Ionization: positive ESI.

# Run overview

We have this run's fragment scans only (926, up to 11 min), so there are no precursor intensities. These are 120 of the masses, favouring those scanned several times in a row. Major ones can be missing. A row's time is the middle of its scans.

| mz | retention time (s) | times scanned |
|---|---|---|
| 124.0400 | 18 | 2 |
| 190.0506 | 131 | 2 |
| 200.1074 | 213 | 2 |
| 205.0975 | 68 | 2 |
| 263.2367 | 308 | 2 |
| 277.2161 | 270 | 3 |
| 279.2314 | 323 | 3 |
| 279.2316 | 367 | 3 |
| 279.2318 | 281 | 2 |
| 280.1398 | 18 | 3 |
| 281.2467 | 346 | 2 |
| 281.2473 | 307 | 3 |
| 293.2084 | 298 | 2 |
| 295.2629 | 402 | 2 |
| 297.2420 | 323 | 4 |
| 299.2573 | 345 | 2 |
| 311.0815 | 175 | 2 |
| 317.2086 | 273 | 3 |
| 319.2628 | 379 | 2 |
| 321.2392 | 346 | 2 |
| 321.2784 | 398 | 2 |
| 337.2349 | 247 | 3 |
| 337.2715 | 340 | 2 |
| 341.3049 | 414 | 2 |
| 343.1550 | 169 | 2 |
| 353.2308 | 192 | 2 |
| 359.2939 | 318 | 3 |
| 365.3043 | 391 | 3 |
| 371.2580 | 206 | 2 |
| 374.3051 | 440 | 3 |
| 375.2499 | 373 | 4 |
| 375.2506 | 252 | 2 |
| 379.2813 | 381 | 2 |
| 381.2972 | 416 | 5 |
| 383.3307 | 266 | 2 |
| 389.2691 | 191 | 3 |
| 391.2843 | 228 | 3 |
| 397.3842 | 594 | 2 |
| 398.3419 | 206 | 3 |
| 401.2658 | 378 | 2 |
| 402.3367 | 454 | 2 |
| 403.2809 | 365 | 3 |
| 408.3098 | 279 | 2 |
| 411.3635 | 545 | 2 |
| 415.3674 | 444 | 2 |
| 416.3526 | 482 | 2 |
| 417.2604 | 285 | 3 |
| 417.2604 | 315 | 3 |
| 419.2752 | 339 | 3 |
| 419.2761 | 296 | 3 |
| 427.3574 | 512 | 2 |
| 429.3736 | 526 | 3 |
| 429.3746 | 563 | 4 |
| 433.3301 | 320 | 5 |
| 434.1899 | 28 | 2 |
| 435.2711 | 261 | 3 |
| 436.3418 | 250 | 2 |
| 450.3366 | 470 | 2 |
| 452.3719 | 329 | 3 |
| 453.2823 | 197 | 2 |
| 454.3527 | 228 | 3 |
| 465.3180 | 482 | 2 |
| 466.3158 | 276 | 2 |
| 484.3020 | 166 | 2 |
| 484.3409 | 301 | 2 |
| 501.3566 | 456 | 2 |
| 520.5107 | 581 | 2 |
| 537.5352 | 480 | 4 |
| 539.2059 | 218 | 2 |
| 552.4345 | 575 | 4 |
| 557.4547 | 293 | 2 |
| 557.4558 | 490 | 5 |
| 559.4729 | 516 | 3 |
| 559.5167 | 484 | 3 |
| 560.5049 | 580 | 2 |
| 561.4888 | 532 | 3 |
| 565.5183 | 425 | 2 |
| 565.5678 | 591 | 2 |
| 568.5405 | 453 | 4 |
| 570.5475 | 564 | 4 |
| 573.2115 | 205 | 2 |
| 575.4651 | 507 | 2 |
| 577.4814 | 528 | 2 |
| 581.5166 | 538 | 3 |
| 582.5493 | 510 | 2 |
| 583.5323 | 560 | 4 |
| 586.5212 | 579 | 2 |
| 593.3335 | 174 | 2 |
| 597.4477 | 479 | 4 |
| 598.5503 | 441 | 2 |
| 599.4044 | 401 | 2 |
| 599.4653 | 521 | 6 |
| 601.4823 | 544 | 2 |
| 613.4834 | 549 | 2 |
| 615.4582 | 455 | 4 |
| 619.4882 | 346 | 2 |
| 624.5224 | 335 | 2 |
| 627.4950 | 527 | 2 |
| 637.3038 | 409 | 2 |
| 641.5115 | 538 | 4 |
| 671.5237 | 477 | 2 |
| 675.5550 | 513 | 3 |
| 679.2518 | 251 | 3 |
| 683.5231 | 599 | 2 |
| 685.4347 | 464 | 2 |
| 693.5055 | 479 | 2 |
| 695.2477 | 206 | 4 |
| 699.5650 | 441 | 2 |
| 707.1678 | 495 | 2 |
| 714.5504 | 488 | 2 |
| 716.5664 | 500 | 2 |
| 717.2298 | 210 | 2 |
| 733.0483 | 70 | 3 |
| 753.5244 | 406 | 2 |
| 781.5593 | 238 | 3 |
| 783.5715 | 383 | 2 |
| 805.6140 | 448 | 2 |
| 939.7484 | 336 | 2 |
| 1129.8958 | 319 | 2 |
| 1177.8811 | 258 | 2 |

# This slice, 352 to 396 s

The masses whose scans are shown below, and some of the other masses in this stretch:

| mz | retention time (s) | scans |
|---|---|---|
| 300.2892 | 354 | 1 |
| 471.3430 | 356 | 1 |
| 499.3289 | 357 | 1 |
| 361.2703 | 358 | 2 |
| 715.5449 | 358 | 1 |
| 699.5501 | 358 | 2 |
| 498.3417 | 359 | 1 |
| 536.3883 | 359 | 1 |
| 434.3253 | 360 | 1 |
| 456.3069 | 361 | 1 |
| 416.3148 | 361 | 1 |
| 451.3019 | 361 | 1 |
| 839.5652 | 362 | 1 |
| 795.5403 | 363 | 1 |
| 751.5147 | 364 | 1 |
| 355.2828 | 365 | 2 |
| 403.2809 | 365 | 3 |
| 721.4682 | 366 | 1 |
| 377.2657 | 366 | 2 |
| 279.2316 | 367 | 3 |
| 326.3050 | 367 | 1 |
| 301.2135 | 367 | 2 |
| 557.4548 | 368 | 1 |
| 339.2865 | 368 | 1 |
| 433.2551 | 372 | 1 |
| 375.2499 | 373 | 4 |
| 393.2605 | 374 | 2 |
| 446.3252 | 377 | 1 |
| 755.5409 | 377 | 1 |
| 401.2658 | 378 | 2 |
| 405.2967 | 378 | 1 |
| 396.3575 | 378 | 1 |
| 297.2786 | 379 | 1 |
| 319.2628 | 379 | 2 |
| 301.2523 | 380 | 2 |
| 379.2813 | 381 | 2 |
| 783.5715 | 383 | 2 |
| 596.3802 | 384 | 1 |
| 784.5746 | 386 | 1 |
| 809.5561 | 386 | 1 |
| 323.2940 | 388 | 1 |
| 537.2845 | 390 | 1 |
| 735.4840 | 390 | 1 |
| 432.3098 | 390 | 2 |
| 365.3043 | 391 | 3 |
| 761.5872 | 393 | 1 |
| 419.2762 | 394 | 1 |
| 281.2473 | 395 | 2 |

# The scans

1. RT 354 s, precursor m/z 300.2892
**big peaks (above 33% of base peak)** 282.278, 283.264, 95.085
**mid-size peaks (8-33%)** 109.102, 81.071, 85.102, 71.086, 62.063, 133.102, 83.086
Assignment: Likely Palmitoylethanolamide, CCCCCCCCCCCCCCCC(=O)NCCO or a close isomer (C18H37NO2, [M+H]+). Class: Organonitrogen compounds.
Peaks:
71.086 = C5H11+
81.071 = C6H9+
83.086 = C6H11+
85.102 = C6H13+
95.085 = C7H11+
109.102 = C8H13+
133.102 = C10H13+
282.278 = C18H36NO+ loss of H2O
283.264 = C18H35O2+ loss of NH3

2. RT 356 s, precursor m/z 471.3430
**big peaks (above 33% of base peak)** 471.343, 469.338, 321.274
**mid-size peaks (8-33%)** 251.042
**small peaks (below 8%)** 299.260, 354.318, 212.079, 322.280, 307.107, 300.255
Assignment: Tentative composition C28H48NaO4+. This scan alone may not settle the call.

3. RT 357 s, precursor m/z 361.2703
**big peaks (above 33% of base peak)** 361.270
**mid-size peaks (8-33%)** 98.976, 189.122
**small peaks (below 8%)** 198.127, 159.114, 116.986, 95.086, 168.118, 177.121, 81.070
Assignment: By mass alone: 95.086 C7H11+, 81.070 C6H9+.

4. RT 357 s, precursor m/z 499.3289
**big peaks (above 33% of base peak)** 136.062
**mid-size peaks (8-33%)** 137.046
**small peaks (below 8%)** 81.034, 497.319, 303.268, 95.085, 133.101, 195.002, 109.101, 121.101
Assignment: Candidate ion formulas, none certain: C26H48N2O5P+, score 0.23. By mass alone: 81.034 C5H5O+.

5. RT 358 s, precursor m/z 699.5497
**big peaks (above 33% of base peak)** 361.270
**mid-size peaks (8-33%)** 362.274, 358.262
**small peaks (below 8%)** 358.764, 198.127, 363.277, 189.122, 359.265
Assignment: Candidate ion formulas, none certain: C39H75N2O8+, score 0.09.

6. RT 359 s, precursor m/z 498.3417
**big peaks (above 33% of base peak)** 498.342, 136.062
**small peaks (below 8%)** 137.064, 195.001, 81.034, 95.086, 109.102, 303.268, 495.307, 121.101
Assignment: Tentative composition C28H44N5O3+.
Peaks:
81.034 = C5H5O+
95.086 = C7H11+
136.062 = C5H6N5+
498.342 = C28H44N5O3+ precursor

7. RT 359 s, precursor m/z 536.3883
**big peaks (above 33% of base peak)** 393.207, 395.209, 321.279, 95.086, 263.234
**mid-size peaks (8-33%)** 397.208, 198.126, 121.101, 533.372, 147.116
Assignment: By mass alone: 95.086 C7H11+.

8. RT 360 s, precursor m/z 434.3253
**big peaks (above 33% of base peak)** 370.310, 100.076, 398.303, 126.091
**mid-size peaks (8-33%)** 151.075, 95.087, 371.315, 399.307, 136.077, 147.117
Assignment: Tentative composition C26H44NO4+.
Peaks:
95.087 = C7H11+
100.076 = C5H10NO+
126.091 = C7H12NO+
136.077 = C8H10NO+
147.117 = C11H15+
151.075 = C9H11O2+
370.310 = C25H40NO+ loss of CH2O2 + H2O
398.303 = C26H40NO2+ loss of 2 H2O

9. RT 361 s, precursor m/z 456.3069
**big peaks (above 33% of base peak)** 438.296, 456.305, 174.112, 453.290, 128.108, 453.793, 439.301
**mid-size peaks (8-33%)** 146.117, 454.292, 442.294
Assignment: Mass differences fit H2O to 438.296.

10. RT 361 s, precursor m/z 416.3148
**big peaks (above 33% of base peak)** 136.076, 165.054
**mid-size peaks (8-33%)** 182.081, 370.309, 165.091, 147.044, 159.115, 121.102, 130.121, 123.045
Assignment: Tentative composition C26H42NO3+. Class: Carboxylic acids and derivatives.
Ranked candidates:
CCCCCC=CCC=CCCCCCCCNC(Cc1ccc(O)cc1)C(=O)O as [M+H]+ (in silico) (14%)
2-(heptadecanoylamino)-3-(4-hydroxyphenyl)propanoic acid, CCCCCCCCCCCCCCCCC(=O)NC(Cc1ccc(O)cc1)C(=O)O as [M+H-H2O]+ (5%)
other (81%)
Peaks:
123.045 = C7H7O2+
136.076 = C8H10NO+
147.044 = C9H7O2+
165.091 = C10H13O2+
182.081 = C9H12NO3+
370.309 = C25H40NO+ loss of CH2O2

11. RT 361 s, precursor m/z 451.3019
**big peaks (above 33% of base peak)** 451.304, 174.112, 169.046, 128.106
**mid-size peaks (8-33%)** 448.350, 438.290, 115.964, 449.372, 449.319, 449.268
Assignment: Tentative composition C24H44NaO6+. Some main peaks are unassigned, so the spectrum may be mixed.

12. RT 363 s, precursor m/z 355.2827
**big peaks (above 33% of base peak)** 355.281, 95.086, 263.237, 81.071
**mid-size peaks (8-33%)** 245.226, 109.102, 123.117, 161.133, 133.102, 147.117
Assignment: C21H38O4, [M+H]+: MG 18:2 or an isomer (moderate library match). Class: monoacylglycerol.
Peaks:
81.071 = C6H9+
95.086 = C7H11+
109.102 = C8H13+
123.117 = C9H15+
133.102 = C10H13+
147.117 = C11H15+
161.133 = C12H17+
245.226 = C18H29+
263.237 = C18H31O+ loss of C3H8O3
355.281 = C21H39O4+ precursor

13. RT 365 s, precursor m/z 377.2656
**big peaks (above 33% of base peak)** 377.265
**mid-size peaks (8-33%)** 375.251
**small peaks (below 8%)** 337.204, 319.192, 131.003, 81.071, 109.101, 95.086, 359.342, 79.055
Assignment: Elutes with scan 12, and together they fit one molecule, C21H38O4, as [M+H]+ there and [M+Na]+ here. So this ion is probably C21H38NaO4+.

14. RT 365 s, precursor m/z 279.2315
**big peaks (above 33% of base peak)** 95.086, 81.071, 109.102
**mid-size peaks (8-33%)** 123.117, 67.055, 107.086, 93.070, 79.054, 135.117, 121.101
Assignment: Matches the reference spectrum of FA 18:3: C18H30O2, ion [M+H]+. Class: fatty acid.
Peaks:
67.055 = C5H7+
79.054 = C6H7+
81.071 = C6H9+
93.070 = C7H9+
95.086 = C7H11+
107.086 = C8H11+
109.102 = C8H13+
123.117 = C9H15+

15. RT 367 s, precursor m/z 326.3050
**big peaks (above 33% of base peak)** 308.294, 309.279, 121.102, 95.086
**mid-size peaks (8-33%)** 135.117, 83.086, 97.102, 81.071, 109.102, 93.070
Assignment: Composition C20H40NO2+; not identified further. Class: Organonitrogen compounds.
Peaks:
81.071 = C6H9+
83.086 = C6H11+
93.070 = C7H9+
95.086 = C7H11+
97.102 = C7H13+
109.102 = C8H13+
308.294 = C20H38NO+ loss of H2O
309.279 = C20H37O2+ loss of NH3

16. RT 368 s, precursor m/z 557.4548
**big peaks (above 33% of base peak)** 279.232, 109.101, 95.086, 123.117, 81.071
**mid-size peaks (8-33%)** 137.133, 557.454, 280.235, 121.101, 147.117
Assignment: Appears at about the same time as scan 14, and together they fit one molecule, C18H30O2, as [M+H]+ there and [2M+H]+ here. So this ion is probably C36H61O4+.
Peaks:
81.071 = C6H9+
95.086 = C7H11+
109.101 = C8H13+
123.117 = C9H15+
137.133 = C10H17+
147.117 = C11H15+
279.232 = C18H31O2+
557.454 = C36H61O4+ precursor

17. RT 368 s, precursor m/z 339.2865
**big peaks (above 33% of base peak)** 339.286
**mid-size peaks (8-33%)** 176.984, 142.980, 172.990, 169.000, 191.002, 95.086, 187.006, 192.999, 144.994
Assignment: By mass alone: 95.086 C7H11+.

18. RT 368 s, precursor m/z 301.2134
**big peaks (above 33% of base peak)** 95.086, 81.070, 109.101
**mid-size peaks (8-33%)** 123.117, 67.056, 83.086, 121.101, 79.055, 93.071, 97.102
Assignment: Elutes with scan 14, and the two masses fit one molecule, C18H30O2, as [M+H]+ there and [M+Na]+ here. The ion is then C18H30NaO2+.
Peaks:
79.055 = C6H7+
81.070 = C6H9+
83.086 = C6H11+
93.071 = C7H9+
95.086 = C7H11+
97.102 = C7H13+
109.101 = C8H13+
123.117 = C9H15+

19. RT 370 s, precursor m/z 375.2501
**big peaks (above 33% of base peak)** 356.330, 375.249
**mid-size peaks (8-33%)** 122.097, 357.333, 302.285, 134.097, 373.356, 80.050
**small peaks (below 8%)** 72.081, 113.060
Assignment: By mass alone: 134.097 C9H12N+, 122.097 C8H12N+, 80.050 C5H6N+, 72.081 C4H10N+.

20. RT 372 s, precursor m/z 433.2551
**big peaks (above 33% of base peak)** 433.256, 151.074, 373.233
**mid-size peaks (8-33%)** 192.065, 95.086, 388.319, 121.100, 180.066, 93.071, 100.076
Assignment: Composition C23H38NaO6+; not identified further. This scan alone may not settle the call.

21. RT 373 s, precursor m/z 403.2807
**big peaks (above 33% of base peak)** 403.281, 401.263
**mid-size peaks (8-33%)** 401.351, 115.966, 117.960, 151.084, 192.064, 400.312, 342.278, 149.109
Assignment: Unassigned.

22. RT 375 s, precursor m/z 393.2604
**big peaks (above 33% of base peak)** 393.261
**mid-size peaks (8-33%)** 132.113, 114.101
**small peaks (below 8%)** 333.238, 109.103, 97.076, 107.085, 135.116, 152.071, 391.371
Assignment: By mass alone: 132.113 C5H14N3O+.

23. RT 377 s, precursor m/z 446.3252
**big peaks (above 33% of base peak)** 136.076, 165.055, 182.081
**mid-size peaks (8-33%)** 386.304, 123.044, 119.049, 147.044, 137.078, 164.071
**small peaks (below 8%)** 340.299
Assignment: Composition C27H44NO4+; not identified further. Class: Carboxylic acids and derivatives.
Peaks:
119.049 = C8H7O+
123.044 = C7H7O2+
136.076 = C8H10NO+
147.044 = C9H7O2+
164.071 = C9H10NO2+
165.055 = C9H9O3+
182.081 = C9H12NO3+
340.299 = C24H38N+
386.304 = C25H40NO2+ loss of C2H4O2

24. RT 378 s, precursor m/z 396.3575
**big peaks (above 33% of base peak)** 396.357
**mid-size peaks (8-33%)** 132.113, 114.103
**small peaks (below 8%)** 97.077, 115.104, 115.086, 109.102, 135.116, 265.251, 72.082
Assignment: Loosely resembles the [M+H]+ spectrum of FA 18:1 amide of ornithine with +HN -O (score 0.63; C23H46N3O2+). Candidate ion formulas, none certain: C23H46N3O2+, score 0.22. By mass alone: 132.113 C5H14N3O+, 115.086 C5H11N2O+, 109.102 C8H13+, 97.077 C5H9N2+.

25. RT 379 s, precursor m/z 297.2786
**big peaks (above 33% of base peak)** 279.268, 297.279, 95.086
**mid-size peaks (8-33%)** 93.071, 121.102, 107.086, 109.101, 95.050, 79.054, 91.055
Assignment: Ion C19H37O2+, likely [M+H]+ of C19H36O2; structure open. This scan alone may not settle the call.
Peaks:
79.054 = C6H7+
91.055 = C7H7+
93.071 = C7H9+
95.050 = C6H7O+
95.086 = C7H11+
107.086 = C8H11+
109.101 = C8H13+
279.268 = C19H35O+ loss of H2O
297.279 = C19H37O2+ precursor

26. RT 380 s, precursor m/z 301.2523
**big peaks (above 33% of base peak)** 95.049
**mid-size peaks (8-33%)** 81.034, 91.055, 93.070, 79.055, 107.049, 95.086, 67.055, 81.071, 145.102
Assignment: Composition C21H33O+; not identified further.
Peaks:
67.055 = C5H7+
79.055 = C6H7+
81.034 = C5H5O+
81.071 = C6H9+
91.055 = C7H7+
93.070 = C7H9+
95.049 = C6H7O+
95.086 = C7H11+
107.049 = C7H7O+
145.102 = C11H13+

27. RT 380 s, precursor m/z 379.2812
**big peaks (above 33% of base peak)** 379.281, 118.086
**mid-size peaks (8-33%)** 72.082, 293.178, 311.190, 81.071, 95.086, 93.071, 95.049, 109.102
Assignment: By mass alone: 118.086 C5H12NO2+, 109.102 C8H13+, 95.086 C7H11+, 93.071 C7H9+, 81.071 C6H9+, 72.082 C4H10N+.

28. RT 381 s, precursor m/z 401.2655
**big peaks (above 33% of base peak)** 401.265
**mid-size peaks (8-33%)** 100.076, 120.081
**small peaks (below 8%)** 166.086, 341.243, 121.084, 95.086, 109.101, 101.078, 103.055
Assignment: By mass alone: 120.081 C8H10N+, 95.086 C7H11+.

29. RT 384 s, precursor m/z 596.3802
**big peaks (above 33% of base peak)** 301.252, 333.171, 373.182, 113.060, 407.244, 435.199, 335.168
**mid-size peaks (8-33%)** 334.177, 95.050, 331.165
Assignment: No confident match or formula.

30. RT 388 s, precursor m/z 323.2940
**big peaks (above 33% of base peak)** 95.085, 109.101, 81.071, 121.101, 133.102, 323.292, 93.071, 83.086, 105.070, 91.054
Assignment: Level 3: related to FA 20:2, with +CH2 (+14.0157 Da). Formula C21H38O2, [M+H]+. Likely change: one more CH2 (methylated form or homolog). The scaffold is a hypothesis.
Peaks:
81.071 = C6H9+
83.086 = C6H11+
91.054 = C7H7+
93.071 = C7H9+
95.085 = C7H11+
105.070 = C8H9+
109.101 = C8H13+
133.102 = C10H13+
323.292 = C21H39O2+ precursor

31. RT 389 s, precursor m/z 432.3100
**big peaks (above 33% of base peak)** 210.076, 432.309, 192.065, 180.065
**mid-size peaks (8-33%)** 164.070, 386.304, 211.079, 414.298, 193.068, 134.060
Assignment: Composition C26H42NO4+; not identified further.
Peaks:
134.060 = C8H8NO+
164.070 = C9H10NO2+
180.065 = C9H10NO3+
192.065 = C10H10NO3+
210.076 = C10H12NO4+
386.304 = C25H40NO2+ loss of CH2O2
414.298 = C26H40NO3+ loss of H2O
432.309 = C26H42NO4+ precursor

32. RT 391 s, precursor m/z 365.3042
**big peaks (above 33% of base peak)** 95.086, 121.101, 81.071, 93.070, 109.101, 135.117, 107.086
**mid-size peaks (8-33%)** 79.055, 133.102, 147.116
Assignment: Composition C23H41O3+; not identified further.
Peaks:
79.055 = C6H7+
81.071 = C6H9+
93.070 = C7H9+
95.086 = C7H11+
107.086 = C8H11+
109.101 = C8H13+
133.102 = C10H13+
147.116 = C11H15+

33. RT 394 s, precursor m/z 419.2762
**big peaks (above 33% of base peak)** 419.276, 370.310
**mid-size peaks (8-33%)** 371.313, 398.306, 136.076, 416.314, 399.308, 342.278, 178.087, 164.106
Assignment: Not annotated.

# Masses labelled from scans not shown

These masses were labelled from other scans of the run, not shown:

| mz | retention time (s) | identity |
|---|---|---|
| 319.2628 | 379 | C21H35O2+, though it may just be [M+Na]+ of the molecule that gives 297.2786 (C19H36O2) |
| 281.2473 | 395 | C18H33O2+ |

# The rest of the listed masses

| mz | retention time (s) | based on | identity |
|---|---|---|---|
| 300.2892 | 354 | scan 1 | likely Palmitoylethanolamide or an isomer, C18H37NO2 [M+H]+ |
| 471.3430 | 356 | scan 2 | tentatively C28H48NaO4+ |
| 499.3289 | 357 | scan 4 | not assigned |
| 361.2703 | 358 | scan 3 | not assigned |
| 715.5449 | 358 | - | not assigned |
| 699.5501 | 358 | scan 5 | not assigned |
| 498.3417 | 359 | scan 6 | tentatively C28H44N5O3+ |
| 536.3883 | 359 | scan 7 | not assigned |
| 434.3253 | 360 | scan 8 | tentatively C26H44NO4+ |
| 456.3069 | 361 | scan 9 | not assigned |
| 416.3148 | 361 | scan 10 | tentatively C26H42NO3+ |
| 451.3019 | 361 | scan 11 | tentatively C24H44NaO6+ (the spectrum may be mixed) |
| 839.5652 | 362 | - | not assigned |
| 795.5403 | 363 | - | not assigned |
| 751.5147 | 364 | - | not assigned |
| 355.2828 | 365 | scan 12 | tentatively MG 18:2 or an isomer, C21H38O4 [M+H]+ |
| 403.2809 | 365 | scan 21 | not assigned |
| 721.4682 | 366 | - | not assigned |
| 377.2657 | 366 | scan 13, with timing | probably [M+Na]+ of the molecule that gives 355.2828 (tentatively MG 18:2 or an isomer) |
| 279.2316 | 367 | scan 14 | putatively FA 18:3, C18H30O2 [M+H]+ |
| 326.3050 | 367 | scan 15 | C20H40NO2+ |
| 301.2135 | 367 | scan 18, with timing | probably [M+Na]+ of the molecule that gives 279.2316 (putatively FA 18:3) |
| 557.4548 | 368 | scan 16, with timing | probably [2M+H]+ of the molecule that gives 279.2316 (putatively FA 18:3) |
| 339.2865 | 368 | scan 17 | not assigned |
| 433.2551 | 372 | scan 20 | probably C23H38NaO6+ |
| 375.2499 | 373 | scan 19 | not assigned |
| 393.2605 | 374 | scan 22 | not assigned |
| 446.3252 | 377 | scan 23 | C27H44NO4+ |
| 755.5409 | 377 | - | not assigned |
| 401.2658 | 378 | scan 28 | not assigned |
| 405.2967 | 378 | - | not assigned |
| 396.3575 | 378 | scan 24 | not assigned |
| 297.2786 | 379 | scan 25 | probably C19H36O2 [M+H]+ |
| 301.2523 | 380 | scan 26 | C21H33O+ |
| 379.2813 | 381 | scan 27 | not assigned |
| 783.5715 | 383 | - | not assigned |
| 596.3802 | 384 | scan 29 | not assigned |
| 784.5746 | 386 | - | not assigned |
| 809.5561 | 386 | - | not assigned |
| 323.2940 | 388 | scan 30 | probably C21H38O2 [M+H]+ |
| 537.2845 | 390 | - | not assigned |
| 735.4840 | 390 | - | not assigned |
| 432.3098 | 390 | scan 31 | C26H42NO4+ |
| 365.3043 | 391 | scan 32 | C23H41O3+ |
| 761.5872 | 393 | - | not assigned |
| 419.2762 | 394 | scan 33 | not assigned |

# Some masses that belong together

- At 365 s, 2 masses probably come from one molecule, tentatively MG 18:2 or an isomer (C21H38O4): 355.2828 [M+H]+ and 377.2657 [M+Na]+.
- At 367 s, 3 masses probably come from one molecule, putatively FA 18:3 (C18H30O2): 279.2316 [M+H]+, 301.2135 [M+Na]+ and 557.4548 [2M+H]+.